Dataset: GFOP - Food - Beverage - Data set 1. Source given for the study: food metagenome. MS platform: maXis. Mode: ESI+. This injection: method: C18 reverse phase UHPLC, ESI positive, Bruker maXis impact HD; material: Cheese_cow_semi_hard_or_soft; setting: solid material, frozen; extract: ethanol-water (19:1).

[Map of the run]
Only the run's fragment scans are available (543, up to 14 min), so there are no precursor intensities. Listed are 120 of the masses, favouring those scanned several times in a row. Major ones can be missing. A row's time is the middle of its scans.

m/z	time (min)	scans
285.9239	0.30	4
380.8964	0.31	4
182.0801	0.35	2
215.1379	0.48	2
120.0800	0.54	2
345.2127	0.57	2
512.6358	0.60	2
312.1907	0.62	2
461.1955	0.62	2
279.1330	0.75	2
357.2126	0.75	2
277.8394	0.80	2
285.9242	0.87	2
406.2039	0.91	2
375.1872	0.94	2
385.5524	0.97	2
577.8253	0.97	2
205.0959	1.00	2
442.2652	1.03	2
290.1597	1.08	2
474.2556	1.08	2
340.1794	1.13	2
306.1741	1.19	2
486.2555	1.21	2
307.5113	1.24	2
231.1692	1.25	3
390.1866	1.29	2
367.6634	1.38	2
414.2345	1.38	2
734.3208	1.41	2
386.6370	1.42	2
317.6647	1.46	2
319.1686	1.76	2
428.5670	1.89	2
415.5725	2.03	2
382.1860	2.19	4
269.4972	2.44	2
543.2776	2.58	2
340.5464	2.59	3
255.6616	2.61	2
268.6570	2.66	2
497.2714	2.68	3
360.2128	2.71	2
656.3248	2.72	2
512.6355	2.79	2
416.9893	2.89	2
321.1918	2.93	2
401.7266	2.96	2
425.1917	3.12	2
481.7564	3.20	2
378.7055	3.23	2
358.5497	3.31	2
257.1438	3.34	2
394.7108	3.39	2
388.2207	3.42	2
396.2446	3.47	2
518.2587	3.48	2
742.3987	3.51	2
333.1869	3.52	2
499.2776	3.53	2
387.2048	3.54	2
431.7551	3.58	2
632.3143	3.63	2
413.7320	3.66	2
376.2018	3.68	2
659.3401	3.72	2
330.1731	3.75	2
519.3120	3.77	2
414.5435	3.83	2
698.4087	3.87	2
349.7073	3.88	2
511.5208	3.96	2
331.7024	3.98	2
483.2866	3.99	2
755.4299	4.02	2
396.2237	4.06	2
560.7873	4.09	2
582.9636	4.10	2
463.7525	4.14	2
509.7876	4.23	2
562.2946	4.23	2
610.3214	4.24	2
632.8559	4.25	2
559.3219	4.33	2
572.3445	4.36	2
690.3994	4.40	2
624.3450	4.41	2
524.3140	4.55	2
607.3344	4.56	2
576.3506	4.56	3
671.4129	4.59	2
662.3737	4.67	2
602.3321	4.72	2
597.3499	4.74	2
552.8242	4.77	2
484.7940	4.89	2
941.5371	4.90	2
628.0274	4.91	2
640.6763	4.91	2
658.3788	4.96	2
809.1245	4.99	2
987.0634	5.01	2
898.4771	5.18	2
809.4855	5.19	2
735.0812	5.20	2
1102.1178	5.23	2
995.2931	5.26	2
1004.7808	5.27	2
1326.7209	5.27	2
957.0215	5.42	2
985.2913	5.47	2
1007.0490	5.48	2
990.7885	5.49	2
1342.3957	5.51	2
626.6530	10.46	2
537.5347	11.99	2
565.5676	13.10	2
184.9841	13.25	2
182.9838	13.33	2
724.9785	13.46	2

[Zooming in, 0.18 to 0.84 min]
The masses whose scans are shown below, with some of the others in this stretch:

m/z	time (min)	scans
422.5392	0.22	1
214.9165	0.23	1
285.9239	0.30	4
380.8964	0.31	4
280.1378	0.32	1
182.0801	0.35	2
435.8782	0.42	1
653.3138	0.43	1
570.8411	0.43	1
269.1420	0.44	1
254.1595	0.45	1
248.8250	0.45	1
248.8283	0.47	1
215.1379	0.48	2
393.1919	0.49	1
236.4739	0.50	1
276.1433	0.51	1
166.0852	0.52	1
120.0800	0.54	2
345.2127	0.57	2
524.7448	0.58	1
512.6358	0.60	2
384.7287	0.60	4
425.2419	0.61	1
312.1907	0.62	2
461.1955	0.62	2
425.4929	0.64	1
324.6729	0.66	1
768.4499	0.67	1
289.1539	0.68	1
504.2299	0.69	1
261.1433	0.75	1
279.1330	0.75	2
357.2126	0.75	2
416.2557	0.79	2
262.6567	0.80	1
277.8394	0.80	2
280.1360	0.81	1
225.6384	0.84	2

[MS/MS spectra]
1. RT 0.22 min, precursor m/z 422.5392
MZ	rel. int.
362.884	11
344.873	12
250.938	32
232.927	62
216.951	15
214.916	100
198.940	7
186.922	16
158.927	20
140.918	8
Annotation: Likely inorganic or metal-containing ion.

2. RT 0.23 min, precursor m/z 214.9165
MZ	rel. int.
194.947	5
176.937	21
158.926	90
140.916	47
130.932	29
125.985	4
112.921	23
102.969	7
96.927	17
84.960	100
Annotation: Likely inorganic or metal-containing ion.

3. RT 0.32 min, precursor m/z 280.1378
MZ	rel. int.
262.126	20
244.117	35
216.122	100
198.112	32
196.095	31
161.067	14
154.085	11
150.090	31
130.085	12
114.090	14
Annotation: The ion is C11H22NO7+. This scan alone may not settle the call.

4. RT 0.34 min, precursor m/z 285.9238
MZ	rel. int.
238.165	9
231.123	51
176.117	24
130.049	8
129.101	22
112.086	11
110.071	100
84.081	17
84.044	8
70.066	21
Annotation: Small ions: 84.081 C5H10N+, 84.044 C4H6NO+, 70.066 C4H8N+. Possible markers: 84.081 (lysine or pipecolate immonium), 70.066 (proline immonium).

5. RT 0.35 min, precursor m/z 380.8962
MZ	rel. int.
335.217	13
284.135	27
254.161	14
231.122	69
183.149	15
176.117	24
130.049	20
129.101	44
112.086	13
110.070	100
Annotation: Not annotated.

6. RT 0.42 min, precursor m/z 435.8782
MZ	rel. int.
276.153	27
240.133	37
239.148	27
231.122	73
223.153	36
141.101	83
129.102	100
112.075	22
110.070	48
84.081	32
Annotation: Small ions: 84.081 C5H10N+. Possible markers: 84.081 (lysine or pipecolate immonium).

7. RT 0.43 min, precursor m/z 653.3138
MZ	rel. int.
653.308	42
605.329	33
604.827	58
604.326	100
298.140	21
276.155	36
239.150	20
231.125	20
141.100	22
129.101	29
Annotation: No confident match or formula.

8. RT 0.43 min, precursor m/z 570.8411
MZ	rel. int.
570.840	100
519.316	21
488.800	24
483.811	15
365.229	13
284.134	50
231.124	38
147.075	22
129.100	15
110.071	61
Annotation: Small ions: 110.071 C5H8N3+. Possible markers: 110.071 (histidine immonium).

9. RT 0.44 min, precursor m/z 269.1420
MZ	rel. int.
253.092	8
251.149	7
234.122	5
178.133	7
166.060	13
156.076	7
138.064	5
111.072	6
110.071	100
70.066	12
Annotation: Small ions: 110.071 C5H8N3+. Possible markers: 110.071 (histidine immonium).

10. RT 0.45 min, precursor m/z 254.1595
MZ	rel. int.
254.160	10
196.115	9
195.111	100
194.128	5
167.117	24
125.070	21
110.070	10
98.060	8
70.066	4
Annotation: Tentatively Verpacamide A, NC(N)=NCCCC1NC(=O)C2CCCN2C1=O or a related isomer (C11H19N5O2, [M+H]+). Likely class: Carboxylic acids and derivatives.
Annotated peaks:
254.160 C11H20N5O2+ (precursor)
195.111 C8H13N5O+•
194.128 C10H16N3O+ (CH4N2O lost)
167.117 C7H13N5+•
98.060 C5H8NO+
70.066 C4H8N+

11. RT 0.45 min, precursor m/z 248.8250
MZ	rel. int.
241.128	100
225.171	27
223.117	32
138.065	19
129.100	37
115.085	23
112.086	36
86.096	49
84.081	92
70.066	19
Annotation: Unknown.

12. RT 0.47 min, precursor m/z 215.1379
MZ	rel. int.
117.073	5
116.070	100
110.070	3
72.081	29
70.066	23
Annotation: [M+H]+ of C10H18N2O3; probably Valylproline, CC(C)C(N)C(=O)N1CCCC1C(=O)O or a near isomer. Likely class: Carboxylic acids and derivatives.
Annotated peaks:
116.070 C5H10NO2+ (C5H9NO lost)
72.081 C4H10N+
70.066 C4H8N+

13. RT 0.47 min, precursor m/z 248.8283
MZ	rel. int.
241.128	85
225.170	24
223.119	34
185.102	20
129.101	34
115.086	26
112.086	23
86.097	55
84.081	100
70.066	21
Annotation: Not annotated.

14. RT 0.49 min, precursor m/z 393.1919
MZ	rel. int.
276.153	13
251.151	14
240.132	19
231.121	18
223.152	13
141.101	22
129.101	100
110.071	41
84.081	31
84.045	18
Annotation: Small ions: 84.081 C5H10N+, 84.045 C4H6NO+. Possible markers: 84.081 (lysine or pipecolate immonium), 84.045 (glutamate or glutamine fragment).

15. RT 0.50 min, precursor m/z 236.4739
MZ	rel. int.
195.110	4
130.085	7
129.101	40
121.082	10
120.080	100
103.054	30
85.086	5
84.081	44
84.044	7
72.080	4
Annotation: Not annotated.

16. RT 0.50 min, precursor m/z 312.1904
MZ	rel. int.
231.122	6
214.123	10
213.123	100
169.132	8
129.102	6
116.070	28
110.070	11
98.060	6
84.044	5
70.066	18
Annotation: Level 3: C15H25N3O4 | [M+H]+ | Val-pro-pro or isomer | CC(C)C(N)C(=O)N1CCCC1C(=O)N1CCCC1C(=O)O. Class: Organic Polymers > Polypeptides.
Annotated peaks:
213.123 C10H17N2O3+ (C5H9NO lost)
116.070 C5H10NO2+

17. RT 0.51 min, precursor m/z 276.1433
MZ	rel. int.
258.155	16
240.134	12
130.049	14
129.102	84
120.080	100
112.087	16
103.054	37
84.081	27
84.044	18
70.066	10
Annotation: Elutes with scan 10, and together they fit one molecule, C11H19N5O2, as [M+H]+ there and [M+Na]+ here. From this scan alone: Ion formula probably C12H22NO6+. Likely class: Carboxylic acids and derivatives. This scan alone may not settle the call.
Ranked candidates for C12H23NO7 [M+H-H2O]+:
CC(C)CC(NC(C=O)C(O)C(O)C(O)CO)C(=O)O 39%
CC(C)CC(NCC(=O)C(O)C(O)C(O)CO)C(=O)O 5%
other 56%
Annotated peaks:
130.049 C5H8NO3+
120.080 C8H10N+
103.054 C8H7+
84.081 C5H10N+
84.044 C4H6NO+
70.066 C4H8N+

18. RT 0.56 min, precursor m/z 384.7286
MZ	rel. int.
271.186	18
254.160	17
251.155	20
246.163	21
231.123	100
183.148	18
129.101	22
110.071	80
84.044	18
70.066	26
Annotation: Small ions: 110.071 C5H8N3+, 84.044 C4H6NO+, 70.066 C4H8N+. Possible markers: 110.071 (histidine immonium), 84.044 (glutamate or glutamine fragment), 70.066 (proline immonium).

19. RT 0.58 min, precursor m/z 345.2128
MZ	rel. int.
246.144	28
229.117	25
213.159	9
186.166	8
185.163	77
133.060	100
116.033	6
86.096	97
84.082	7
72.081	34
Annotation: Likely formula C15H28N4O5 ([M+H]+, ion C15H29N4O5+). Likely class: Polypeptides.
Ranked candidates for C15H28N4O5 [M+H]+:
Val-Leu-Asn, CC(C)CC(NC(=O)C(N)C(C)C)C(=O)NC(CC(N)=O)C(=O)O 21%
Val-Ile-Asn, CCC(C)C(NC(=O)C(N)C(C)C)C(=O)NC(CC(N)=O)C(=O)O 8%
other 71%
Annotated peaks:
246.144 C10H20N3O4+ (C5H9NO lost)
229.117 C10H17N2O4+
213.159 C11H21N2O2+
133.060 C4H9N2O3+
116.033 C4H6NO3+
86.096 C5H12N+
84.082 C5H10N+
72.081 C4H10N+

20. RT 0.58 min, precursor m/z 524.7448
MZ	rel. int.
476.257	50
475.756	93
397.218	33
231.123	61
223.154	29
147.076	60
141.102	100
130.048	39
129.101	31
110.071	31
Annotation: Small ions: 147.076 C5H11N2O3+, 110.071 C5H8N3+. Possible markers: 110.071 (histidine immonium).

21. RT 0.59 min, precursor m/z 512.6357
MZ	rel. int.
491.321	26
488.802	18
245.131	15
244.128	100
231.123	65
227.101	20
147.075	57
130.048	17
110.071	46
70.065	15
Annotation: Small ions: 147.075 C5H11N2O3+, 110.071 C5H8N3+, 70.065 C4H8N+. Possible markers: 110.071 (histidine immonium), 70.065 (proline immonium).

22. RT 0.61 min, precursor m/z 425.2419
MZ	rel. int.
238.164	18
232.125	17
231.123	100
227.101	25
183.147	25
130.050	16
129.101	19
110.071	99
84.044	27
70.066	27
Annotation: Small ions: 130.050 C5H8NO3+, 110.071 C5H8N3+, 84.044 C4H6NO+, 70.066 C4H8N+. Possible markers: 110.071 (histidine immonium), 84.044 (glutamate or glutamine fragment), 70.066 (proline immonium).

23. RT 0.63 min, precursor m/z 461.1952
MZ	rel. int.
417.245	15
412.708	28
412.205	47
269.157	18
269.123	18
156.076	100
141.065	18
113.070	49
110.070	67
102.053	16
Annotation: Unknown.

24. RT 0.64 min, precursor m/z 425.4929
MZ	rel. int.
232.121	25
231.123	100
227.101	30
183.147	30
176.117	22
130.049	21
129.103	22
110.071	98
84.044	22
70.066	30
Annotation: Small ions: 130.049 C5H8NO3+, 110.071 C5H8N3+, 84.044 C4H6NO+, 70.066 C4H8N+. Possible markers: 110.071 (histidine immonium), 84.044 (glutamate or glutamine fragment), 70.066 (proline immonium).

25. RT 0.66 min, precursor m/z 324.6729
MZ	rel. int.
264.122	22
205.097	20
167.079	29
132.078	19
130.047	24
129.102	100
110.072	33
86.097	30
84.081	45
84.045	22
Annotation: Small ions: 86.097 C5H12N+, 84.081 C5H10N+, 84.045 C4H6NO+. Possible markers: 86.097 (leucine or isoleucine immonium), 84.081 (lysine or pipecolate immonium), 84.045 (glutamate or glutamine fragment).

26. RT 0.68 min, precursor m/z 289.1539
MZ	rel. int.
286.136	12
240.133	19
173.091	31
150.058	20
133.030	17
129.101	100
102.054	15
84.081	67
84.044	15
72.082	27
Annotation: Small ions: 102.054 C4H8NO2+, 84.081 C5H10N+, 84.044 C4H6NO+, 72.082 C4H10N+. Possible markers: 84.081 (lysine or pipecolate immonium), 84.044 (glutamate or glutamine fragment).

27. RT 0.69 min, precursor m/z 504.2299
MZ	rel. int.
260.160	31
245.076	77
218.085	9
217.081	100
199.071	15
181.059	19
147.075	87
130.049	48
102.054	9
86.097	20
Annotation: Likely formula C20H33N5O10 ([M+H]+, ion C20H34N5O10+). Likely class: Polypeptides.
Annotated peaks:
260.160 C11H22N3O4+
245.076 C9H13N2O6+
217.081 C8H13N2O5+
199.071 C8H11N2O4+
102.054 C4H8NO2+
86.097 C5H12N+

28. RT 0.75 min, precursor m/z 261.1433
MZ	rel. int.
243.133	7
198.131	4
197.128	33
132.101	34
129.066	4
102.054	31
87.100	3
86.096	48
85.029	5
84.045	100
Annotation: Likely formula C11H20N2O5 ([M+H]+, ion C11H21N2O5+). Likely class: Carboxylic acids and derivatives.
Ranked candidates for C11H20N2O5 [M+H]+:
Glu-Leu, CC(C)CC(NC(=O)C(N)CCC(=O)O)C(=O)O 50%
glutamylisoleucine, CCC(C)C(NC(=O)C(N)CCC(=O)O)C(=O)O 4%
other 46%
Annotated peaks:
243.133 C11H19N2O4+ (H2O lost)
197.128 C10H17N2O2+ (CH2O2 + H2O lost)
132.101 C6H14NO2+
102.054 C4H8NO2+
86.096 C5H12N+
85.029 C4H5O2+
84.045 C4H6NO+

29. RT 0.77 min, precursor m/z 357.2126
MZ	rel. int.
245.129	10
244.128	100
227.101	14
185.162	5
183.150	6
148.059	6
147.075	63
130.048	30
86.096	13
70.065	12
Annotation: Tentatively Ile-Pro-Gln, CCC(C)C(N)C(=O)N1CCCC1C(=O)NC(CCC(N)=O)C(=O)O or a related isomer (C16H28N4O5, [M+H]+).
Ranked candidates for C16H28N4O5 [M+H]+:
Ile-Pro-Gln, CCC(C)C(N)C(=O)N1CCCC1C(=O)NC(CCC(N)=O)C(=O)O 38%
Leu-Pro-Gln, CC(C)CC(N)C(=O)N1CCCC1C(=O)NC(CCC(N)=O)C(=O)O 20%
other 42%
Annotated peaks:
244.128 C10H18N3O4+
227.101 C10H15N2O4+
183.150 C10H19N2O+
147.075 C5H11N2O3+
86.096 C5H12N+
70.065 C4H8N+

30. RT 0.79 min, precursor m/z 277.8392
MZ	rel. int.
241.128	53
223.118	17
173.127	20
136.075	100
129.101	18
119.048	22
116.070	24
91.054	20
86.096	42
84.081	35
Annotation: Unknown.

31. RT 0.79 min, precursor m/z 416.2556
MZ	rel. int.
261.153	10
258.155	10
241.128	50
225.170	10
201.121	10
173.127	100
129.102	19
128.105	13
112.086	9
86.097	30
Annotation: Small ions: 112.086 C5H10N3+, 86.097 C5H12N+. Possible markers: 86.097 (leucine or isoleucine immonium).

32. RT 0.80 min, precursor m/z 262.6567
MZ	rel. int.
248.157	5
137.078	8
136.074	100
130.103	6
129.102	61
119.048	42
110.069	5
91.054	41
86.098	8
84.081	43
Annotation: Unassigned.

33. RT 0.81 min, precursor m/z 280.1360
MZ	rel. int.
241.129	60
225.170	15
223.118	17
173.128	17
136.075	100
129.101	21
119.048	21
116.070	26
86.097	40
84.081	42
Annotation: Small ions: 116.070 C5H10NO2+, 86.097 C5H12N+, 84.081 C5H10N+. Possible markers: 86.097 (leucine or isoleucine immonium), 84.081 (lysine or pipecolate immonium).

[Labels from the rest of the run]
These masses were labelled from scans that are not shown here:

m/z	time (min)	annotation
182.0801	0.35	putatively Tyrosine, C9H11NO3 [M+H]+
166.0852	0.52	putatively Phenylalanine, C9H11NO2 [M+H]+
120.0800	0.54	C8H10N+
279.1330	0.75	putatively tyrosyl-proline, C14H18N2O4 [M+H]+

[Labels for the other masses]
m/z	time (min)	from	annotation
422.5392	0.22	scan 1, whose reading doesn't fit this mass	unknown
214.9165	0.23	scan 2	probably an inorganic or metal-containing ion
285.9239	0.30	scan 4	unknown
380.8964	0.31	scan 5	unknown
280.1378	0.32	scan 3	probably C11H22NO7+
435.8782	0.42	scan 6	unknown
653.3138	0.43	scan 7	unknown
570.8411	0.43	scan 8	unknown
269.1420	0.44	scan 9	unknown
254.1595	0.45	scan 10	tentatively Verpacamide A or an isomer, C11H19N5O2 [M+H]+
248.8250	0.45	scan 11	unknown
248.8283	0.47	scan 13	unknown
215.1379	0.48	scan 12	likely Valylproline or an isomer, C10H18N2O3 [M+H]+
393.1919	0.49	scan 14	unknown
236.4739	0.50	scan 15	unknown
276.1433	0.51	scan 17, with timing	tentatively C12H22NO6+, though it may just be [M+Na]+ of the molecule that gives 254.1595 (tentatively Verpacamide A or an isomer)
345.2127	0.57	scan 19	probably C15H28N4O5 [M+H]+
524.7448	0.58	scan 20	unknown
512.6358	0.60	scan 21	unknown
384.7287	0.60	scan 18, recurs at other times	unknown (perhaps background, or a peak's tail)
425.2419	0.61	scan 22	unknown
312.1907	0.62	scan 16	tentatively Val-pro-pro or an isomer, C15H25N3O4 [M+H]+
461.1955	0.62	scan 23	unknown
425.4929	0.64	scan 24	unknown
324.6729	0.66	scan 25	unknown
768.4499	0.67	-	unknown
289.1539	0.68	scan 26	unknown
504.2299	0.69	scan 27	probably C20H33N5O10 [M+H]+
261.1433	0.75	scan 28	probably C11H20N2O5 [M+H]+
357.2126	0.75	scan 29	tentatively Ile-Pro-Gln or an isomer, C16H28N4O5 [M+H]+
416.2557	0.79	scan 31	unknown
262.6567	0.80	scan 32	unknown
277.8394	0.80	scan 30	unknown
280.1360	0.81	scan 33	unknown
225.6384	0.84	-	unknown